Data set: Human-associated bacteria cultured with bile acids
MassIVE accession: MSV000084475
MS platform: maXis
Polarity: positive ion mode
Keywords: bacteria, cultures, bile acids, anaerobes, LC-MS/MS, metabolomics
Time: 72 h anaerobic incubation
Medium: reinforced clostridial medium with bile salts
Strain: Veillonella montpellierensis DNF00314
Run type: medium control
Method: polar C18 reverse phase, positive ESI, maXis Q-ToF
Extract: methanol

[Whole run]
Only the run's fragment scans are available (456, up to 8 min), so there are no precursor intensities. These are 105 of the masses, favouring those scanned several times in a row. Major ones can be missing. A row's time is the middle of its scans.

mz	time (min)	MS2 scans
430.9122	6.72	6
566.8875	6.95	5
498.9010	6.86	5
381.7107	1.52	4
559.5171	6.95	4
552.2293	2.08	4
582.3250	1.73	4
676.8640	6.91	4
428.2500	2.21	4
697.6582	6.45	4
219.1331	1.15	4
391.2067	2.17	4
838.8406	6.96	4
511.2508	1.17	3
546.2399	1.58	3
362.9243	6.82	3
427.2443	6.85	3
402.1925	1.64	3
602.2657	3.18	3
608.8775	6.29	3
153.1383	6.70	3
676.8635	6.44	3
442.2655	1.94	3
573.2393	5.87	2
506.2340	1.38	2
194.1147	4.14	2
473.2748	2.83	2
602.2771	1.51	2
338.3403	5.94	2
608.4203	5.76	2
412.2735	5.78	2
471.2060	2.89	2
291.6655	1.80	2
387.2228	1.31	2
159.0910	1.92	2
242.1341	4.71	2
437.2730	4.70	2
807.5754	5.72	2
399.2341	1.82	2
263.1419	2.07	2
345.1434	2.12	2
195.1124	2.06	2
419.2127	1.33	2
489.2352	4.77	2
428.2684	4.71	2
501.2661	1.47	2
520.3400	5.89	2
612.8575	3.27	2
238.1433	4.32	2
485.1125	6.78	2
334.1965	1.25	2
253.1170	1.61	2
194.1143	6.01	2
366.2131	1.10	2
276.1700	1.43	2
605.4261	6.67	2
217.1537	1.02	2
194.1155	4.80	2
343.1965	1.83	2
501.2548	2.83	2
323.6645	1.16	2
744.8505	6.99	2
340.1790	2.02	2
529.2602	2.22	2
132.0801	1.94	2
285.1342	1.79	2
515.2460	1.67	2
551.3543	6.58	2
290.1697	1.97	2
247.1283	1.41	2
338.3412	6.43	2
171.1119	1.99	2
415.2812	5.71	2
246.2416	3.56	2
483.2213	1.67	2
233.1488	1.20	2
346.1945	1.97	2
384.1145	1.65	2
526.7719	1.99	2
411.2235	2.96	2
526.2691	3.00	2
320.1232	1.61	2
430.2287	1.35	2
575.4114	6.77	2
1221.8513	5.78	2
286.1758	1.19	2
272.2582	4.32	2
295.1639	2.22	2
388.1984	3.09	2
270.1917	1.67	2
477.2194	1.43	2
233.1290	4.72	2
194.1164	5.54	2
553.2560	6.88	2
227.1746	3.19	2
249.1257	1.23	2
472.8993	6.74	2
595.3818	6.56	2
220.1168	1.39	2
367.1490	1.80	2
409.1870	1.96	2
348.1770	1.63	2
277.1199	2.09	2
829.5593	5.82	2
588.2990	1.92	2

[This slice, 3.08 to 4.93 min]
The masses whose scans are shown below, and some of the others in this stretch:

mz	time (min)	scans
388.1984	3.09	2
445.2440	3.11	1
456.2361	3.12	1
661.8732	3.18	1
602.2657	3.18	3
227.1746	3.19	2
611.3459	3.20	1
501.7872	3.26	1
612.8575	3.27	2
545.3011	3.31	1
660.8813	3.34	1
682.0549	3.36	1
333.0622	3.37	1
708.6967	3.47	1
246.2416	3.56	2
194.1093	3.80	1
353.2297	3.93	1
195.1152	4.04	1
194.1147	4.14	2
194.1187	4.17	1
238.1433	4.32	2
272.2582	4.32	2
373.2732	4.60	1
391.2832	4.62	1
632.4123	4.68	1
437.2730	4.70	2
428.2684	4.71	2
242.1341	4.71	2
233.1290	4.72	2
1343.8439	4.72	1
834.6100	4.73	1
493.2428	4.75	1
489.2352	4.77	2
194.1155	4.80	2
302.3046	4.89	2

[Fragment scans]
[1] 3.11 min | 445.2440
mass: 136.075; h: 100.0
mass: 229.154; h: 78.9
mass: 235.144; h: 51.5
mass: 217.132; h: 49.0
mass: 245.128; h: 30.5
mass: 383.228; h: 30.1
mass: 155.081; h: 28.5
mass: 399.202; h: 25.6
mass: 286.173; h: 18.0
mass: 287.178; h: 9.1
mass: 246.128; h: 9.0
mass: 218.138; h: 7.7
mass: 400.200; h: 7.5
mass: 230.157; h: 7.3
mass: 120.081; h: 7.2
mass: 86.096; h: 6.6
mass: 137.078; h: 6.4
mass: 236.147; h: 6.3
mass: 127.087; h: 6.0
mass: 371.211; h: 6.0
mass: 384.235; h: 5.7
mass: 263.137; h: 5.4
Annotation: Precursor loses C2H6O to 399.202. Fragments with one fitting formula: 127.087 C6H11N2O+, 120.081 C8H10N+, 86.096 C5H12N+. Formula candidates: C23H33N4O5+ 0.16. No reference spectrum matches.

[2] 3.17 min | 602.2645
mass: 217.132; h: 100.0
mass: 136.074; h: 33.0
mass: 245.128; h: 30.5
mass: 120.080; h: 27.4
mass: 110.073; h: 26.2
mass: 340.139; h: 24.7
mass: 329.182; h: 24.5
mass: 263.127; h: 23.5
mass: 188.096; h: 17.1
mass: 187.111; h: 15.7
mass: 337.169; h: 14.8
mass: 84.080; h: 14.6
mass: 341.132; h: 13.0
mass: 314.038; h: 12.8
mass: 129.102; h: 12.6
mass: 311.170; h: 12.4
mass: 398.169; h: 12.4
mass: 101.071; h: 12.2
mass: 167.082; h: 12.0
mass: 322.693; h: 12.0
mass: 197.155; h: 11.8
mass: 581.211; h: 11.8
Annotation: Likely formula C29H39N5O7S ([M+H]+, ion C29H40N5O7S+). A better scan would help confirm this. (p = 0.91).
Fragment ions: 84.080 = C5H10N+ | 101.071 = C4H9N2O+ | 120.080 = C8H10N+ | 129.102 = C6H13N2O+ | 167.082 = C8H11N2O2+ | 187.111 = C13H15O+ | 188.096 = C6H14N5S+ | 245.128 = C14H17N2O2+ | 263.127 = C15H19O4+ | 329.182 = C14H25N4O5+ | 341.132 = C19H21N2O2S+
Structure candidates for C29H39N5O7S [M+H]+, most likely first: CSCCC(NC(=O)C1CCC(=O)N1)C(=O)N1CCCC1C(=O)NC(Cc1ccccc1)C(=O)N1CCCC1C(=O)O (in silico) 20% | other 80%

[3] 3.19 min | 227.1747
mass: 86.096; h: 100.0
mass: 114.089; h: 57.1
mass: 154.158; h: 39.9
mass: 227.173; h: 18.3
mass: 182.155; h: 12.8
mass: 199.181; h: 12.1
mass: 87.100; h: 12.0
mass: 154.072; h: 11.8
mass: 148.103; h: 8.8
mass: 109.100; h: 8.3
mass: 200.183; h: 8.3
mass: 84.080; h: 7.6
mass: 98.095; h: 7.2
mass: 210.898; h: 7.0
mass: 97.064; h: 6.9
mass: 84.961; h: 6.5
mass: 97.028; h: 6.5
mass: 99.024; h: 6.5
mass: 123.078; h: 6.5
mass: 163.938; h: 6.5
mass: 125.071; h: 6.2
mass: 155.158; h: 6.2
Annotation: Ion formula C12H23N2O2+; adduct and structure open. A better scan would help confirm this. (p = 0.96).
Fragment ions: 84.080 = C5H10N+ | 86.096 = C5H12N+ | 97.028 = C5H5O2+ | 97.064 = C6H9O+ | 125.071 = C6H9N2O+ | 182.155 = C11H20NO+ loss of CH3NO | 199.181 = C11H23N2O+ loss of CO | 227.173 = C12H23N2O2+ precursor

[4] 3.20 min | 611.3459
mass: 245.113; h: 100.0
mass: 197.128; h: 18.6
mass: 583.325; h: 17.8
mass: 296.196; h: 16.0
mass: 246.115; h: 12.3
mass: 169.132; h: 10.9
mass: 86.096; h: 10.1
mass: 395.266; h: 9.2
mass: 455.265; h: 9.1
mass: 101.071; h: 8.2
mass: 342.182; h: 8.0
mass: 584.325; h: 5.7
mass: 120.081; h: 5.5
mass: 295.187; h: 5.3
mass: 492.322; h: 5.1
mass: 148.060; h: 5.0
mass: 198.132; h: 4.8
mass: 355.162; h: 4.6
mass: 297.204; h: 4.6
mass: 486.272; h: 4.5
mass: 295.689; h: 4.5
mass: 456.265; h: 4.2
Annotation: Fragments with one fitting formula: 120.081 C8H10N+, 101.071 C4H9N2O+, 86.096 C5H12N+. No formula scored well. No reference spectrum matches.

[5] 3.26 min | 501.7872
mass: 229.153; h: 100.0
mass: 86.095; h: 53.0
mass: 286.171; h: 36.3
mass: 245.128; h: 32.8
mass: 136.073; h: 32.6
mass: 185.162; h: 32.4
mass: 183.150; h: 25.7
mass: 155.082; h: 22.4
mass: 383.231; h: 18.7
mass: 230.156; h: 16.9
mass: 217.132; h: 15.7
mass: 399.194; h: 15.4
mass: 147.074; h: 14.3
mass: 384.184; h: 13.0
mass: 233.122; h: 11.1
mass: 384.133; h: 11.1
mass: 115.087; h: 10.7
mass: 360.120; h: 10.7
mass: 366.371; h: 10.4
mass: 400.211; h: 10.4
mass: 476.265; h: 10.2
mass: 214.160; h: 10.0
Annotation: Fragments with one fitting formula: 115.087 C5H11N2O+. No formula scored well. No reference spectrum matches.

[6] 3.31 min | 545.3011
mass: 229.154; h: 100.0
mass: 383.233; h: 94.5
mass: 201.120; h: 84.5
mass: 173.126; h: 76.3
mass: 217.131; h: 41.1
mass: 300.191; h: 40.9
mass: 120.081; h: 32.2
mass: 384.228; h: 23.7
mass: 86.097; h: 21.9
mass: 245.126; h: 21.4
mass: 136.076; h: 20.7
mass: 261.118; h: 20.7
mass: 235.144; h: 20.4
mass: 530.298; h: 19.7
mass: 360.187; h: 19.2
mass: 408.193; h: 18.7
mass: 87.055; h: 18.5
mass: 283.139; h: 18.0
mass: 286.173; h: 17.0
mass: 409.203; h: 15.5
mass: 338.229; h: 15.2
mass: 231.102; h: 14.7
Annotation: Fragments with one fitting formula: 120.081 C8H10N+, 87.055 C3H7N2O+, 86.097 C5H12N+. Possible markers: 120.081 (phenylalanine immonium), 86.097 (leucine or isoleucine immonium). No formula scored well. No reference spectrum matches.

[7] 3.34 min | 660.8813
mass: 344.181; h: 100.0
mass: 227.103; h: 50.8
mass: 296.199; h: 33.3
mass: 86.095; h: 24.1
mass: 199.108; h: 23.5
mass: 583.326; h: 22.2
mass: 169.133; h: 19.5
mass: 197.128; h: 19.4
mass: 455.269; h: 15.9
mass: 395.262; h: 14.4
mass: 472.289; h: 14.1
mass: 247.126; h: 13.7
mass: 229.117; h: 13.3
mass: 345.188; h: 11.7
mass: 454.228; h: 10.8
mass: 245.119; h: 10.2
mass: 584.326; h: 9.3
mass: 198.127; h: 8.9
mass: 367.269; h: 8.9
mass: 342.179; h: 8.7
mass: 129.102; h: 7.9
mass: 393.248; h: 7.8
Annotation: Fragments with one fitting formula: 86.095 C5H12N+. Possible markers: 86.095 (leucine or isoleucine immonium). No formula scored well. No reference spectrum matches.

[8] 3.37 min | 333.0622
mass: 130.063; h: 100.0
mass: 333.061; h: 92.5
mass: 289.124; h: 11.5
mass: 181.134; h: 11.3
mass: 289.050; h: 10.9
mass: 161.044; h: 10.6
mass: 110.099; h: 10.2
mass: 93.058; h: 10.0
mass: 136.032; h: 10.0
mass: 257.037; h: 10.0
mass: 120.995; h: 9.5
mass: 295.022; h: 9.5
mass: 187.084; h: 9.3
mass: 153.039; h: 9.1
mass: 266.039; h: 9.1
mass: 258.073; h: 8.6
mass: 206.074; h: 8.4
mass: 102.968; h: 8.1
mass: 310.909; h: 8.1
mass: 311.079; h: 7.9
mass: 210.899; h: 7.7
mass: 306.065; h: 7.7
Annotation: [M+Na]+ of C12H14N4O4S; probably Sulfadimethoxine, COc1cc(NS(=O)(=O)c2ccc(N)cc2)nc(OC)n1 or a near isomer. Another ion of the same compound would help confirm this. (p = 0.74).
Fragment ions: 120.995 = C3H5O3S+ | 130.063 = C7H9NNa+ | 161.044 = C7H8NNaO2+• | 187.084 = C9H12N2NaO+ | 206.074 = C10H12N3S+ | 289.050 = C11H12N3NaO3S+• | 333.061 = C12H14N4NaO4S+ precursor

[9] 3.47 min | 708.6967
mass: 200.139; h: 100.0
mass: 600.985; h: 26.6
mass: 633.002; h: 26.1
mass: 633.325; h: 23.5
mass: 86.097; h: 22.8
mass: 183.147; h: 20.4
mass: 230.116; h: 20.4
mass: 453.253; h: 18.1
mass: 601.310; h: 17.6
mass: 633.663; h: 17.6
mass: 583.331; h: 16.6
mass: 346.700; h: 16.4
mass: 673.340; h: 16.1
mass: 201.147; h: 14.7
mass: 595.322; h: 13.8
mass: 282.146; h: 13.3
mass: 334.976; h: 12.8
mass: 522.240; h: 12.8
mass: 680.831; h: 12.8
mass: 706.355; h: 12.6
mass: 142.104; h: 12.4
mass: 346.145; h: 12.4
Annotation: Precursor loses C2H5NO2 to 633.663. Fragments with one fitting formula: 86.097 C5H12N+. Possible markers: 86.097 (leucine or isoleucine immonium). No formula scored well. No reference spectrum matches.

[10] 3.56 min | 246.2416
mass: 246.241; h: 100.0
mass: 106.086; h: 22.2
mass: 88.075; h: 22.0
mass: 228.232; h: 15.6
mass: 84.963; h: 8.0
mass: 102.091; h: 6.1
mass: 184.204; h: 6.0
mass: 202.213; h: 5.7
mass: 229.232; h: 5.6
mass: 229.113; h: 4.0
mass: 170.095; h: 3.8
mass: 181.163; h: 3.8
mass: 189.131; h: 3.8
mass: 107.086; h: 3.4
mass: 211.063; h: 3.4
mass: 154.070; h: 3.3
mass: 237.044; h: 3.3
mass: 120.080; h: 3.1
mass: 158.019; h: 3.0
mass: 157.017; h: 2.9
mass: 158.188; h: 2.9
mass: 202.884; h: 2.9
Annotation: Precursor loses H2O to 228.232. Formula candidates: C14H32NO2+ 0.62. Top candidate: [M+H]+ of C14H31NO2. If C14H32NO2+: assigned product ions: 228.232 C14H30NO+, 107.086 C8H11+, 106.086 C4H12NO2+, 102.091 C5H12NO+, 88.075 C4H10NO+. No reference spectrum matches.

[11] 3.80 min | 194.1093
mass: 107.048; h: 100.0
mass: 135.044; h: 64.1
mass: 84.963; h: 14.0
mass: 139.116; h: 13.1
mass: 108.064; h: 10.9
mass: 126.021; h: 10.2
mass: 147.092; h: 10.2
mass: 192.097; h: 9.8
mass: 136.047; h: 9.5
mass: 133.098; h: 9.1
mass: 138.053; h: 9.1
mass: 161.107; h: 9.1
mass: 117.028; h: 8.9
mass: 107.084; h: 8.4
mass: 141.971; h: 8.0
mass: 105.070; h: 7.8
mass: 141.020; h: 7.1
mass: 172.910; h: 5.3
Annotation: No formula scored well. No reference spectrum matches.

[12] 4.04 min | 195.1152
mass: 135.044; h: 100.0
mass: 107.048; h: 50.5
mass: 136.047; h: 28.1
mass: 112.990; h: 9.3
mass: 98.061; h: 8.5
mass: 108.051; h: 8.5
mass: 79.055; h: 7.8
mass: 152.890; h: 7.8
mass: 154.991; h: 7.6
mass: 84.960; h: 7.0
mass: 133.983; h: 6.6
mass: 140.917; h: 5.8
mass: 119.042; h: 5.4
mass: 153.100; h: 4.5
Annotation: Fragments with one fitting formula: 98.061 C5H8NO+, 79.055 C6H7+. No formula scored well. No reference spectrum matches.

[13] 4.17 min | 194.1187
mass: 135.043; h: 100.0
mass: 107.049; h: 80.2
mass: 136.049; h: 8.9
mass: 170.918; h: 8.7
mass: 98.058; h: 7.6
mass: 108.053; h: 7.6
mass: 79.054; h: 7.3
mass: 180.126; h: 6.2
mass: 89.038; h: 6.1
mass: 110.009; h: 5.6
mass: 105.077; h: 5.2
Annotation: Ion formula C11H16NO2+; adduct and structure open. A better scan would help confirm this. (p = 0.96).
Fragment ions: 79.054 = C6H7+ | 89.038 = C7H5+ | 107.049 = C7H7O+ loss of C4H9NO | 135.043 = C8H7O2+ loss of C3H9N

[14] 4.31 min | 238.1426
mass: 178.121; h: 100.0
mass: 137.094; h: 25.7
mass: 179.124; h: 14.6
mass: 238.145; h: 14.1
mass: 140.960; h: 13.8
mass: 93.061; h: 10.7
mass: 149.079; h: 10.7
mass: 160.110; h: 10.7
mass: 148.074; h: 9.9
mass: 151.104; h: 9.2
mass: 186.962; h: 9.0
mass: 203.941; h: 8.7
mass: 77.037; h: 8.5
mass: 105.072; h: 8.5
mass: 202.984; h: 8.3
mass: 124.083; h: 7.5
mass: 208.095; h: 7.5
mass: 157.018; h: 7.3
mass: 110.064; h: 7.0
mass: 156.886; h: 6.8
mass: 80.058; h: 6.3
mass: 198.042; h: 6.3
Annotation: Ion formula C13H20NO3+; adduct and structure open. A better scan would help confirm this.

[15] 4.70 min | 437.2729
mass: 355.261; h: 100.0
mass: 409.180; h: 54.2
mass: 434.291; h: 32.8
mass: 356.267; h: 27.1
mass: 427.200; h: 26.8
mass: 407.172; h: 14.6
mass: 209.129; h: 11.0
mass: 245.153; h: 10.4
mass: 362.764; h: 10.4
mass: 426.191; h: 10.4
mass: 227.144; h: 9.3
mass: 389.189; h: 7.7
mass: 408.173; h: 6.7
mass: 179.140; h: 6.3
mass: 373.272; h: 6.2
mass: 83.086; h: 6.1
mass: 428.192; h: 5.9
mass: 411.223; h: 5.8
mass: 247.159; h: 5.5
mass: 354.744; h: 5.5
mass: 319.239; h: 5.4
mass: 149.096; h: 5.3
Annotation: Best ion formula, uncertain: C25H41O4S+. A better scan would help confirm this. Some main peaks are unassigned, so the spectrum may be mixed.

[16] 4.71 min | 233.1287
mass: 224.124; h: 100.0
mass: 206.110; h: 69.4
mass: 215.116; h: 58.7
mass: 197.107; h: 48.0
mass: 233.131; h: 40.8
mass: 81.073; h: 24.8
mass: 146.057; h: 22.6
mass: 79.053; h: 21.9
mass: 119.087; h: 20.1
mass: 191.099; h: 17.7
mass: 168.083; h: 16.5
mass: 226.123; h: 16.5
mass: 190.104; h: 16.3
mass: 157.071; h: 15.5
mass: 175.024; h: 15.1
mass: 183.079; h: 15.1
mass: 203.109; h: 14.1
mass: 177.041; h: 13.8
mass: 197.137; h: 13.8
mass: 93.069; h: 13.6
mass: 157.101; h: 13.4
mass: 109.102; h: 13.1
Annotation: Precursor loses 2 H2O to 197.107. Fragments with one fitting formula: 157.101 C12H13+, 93.069 C7H9+. No formula scored well. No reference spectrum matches.

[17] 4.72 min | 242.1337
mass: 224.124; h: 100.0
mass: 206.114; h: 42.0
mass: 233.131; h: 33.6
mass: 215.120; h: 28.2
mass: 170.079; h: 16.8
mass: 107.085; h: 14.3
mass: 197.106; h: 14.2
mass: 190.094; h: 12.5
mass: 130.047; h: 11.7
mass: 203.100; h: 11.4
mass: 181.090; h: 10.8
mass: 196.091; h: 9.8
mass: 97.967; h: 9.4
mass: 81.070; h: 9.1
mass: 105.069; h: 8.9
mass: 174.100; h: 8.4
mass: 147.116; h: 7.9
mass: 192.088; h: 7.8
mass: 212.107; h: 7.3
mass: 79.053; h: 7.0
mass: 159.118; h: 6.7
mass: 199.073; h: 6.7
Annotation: Precursor loses H2O to 224.124. Fragments with one fitting formula: 107.085 C8H11+, 81.070 C6H9+. No formula scored well. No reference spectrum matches.

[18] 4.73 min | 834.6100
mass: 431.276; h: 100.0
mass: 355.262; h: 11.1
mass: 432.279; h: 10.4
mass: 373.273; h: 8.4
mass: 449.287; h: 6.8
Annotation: Best ion formula, uncertain: C48H84NO10+.

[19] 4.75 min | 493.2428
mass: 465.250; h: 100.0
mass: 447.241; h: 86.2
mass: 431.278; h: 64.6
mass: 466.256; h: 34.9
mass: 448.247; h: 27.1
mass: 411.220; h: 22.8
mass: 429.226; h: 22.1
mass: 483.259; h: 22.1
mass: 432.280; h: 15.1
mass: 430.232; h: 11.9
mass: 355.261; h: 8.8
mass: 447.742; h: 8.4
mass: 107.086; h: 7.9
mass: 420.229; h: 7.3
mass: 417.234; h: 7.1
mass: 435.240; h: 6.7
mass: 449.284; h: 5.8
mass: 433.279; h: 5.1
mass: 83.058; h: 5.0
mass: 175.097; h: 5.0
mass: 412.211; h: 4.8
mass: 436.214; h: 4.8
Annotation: Best ion formula, uncertain: C26H37O9+.

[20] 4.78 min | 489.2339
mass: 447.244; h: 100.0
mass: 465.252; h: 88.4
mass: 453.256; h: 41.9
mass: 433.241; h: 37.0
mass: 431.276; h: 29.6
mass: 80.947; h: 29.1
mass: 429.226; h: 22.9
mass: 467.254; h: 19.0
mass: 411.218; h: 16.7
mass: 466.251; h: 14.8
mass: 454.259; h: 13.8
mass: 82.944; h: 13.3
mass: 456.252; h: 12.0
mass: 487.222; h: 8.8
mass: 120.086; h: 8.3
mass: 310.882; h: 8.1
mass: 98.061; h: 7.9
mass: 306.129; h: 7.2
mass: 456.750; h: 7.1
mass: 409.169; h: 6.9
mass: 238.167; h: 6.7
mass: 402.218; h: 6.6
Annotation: Precursor loses HCl to 453.256. No formula scored well. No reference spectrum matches.

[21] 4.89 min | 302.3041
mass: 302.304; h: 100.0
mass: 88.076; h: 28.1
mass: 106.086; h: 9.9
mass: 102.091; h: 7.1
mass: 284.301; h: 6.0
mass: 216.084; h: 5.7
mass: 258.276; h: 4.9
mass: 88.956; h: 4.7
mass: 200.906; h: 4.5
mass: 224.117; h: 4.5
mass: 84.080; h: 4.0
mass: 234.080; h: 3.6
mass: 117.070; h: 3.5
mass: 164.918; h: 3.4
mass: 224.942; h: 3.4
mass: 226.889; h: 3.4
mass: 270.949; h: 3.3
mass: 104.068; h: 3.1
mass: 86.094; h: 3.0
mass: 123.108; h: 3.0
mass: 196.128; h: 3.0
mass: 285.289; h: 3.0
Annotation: Ion formula C18H40NO2+; adduct and structure open. A better scan would help confirm this.

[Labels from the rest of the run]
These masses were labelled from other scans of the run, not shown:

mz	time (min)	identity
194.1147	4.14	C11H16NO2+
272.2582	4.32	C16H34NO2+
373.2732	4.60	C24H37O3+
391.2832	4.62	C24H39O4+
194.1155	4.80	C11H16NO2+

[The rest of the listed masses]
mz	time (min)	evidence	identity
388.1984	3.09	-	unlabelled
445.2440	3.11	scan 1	unlabelled
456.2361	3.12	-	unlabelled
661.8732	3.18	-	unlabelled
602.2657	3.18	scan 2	probably C29H39N5O7S [M+H]+
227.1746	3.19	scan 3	probably C12H23N2O2+
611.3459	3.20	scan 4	unlabelled
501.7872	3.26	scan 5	unlabelled
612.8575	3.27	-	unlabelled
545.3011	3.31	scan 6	unlabelled
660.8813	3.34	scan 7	unlabelled
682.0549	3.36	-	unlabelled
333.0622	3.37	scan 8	likely Sulfadimethoxine or an isomer, C12H14N4O4S [M+Na]+, often an added standard
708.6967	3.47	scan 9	unlabelled
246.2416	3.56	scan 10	unlabelled
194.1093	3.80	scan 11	unlabelled
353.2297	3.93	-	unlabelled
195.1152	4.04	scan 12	unlabelled
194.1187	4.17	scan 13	probably C11H16NO2+
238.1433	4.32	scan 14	probably C13H20NO3+
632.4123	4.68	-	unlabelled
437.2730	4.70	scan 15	tentatively C25H41O4S+ (the spectrum may be mixed)
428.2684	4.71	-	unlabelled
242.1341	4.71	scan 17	unlabelled
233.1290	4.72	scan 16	unlabelled
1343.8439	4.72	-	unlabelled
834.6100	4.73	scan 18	tentatively C48H84NO10+
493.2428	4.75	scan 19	tentatively C26H37O9+
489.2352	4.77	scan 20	unlabelled
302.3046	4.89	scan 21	probably C18H40NO2+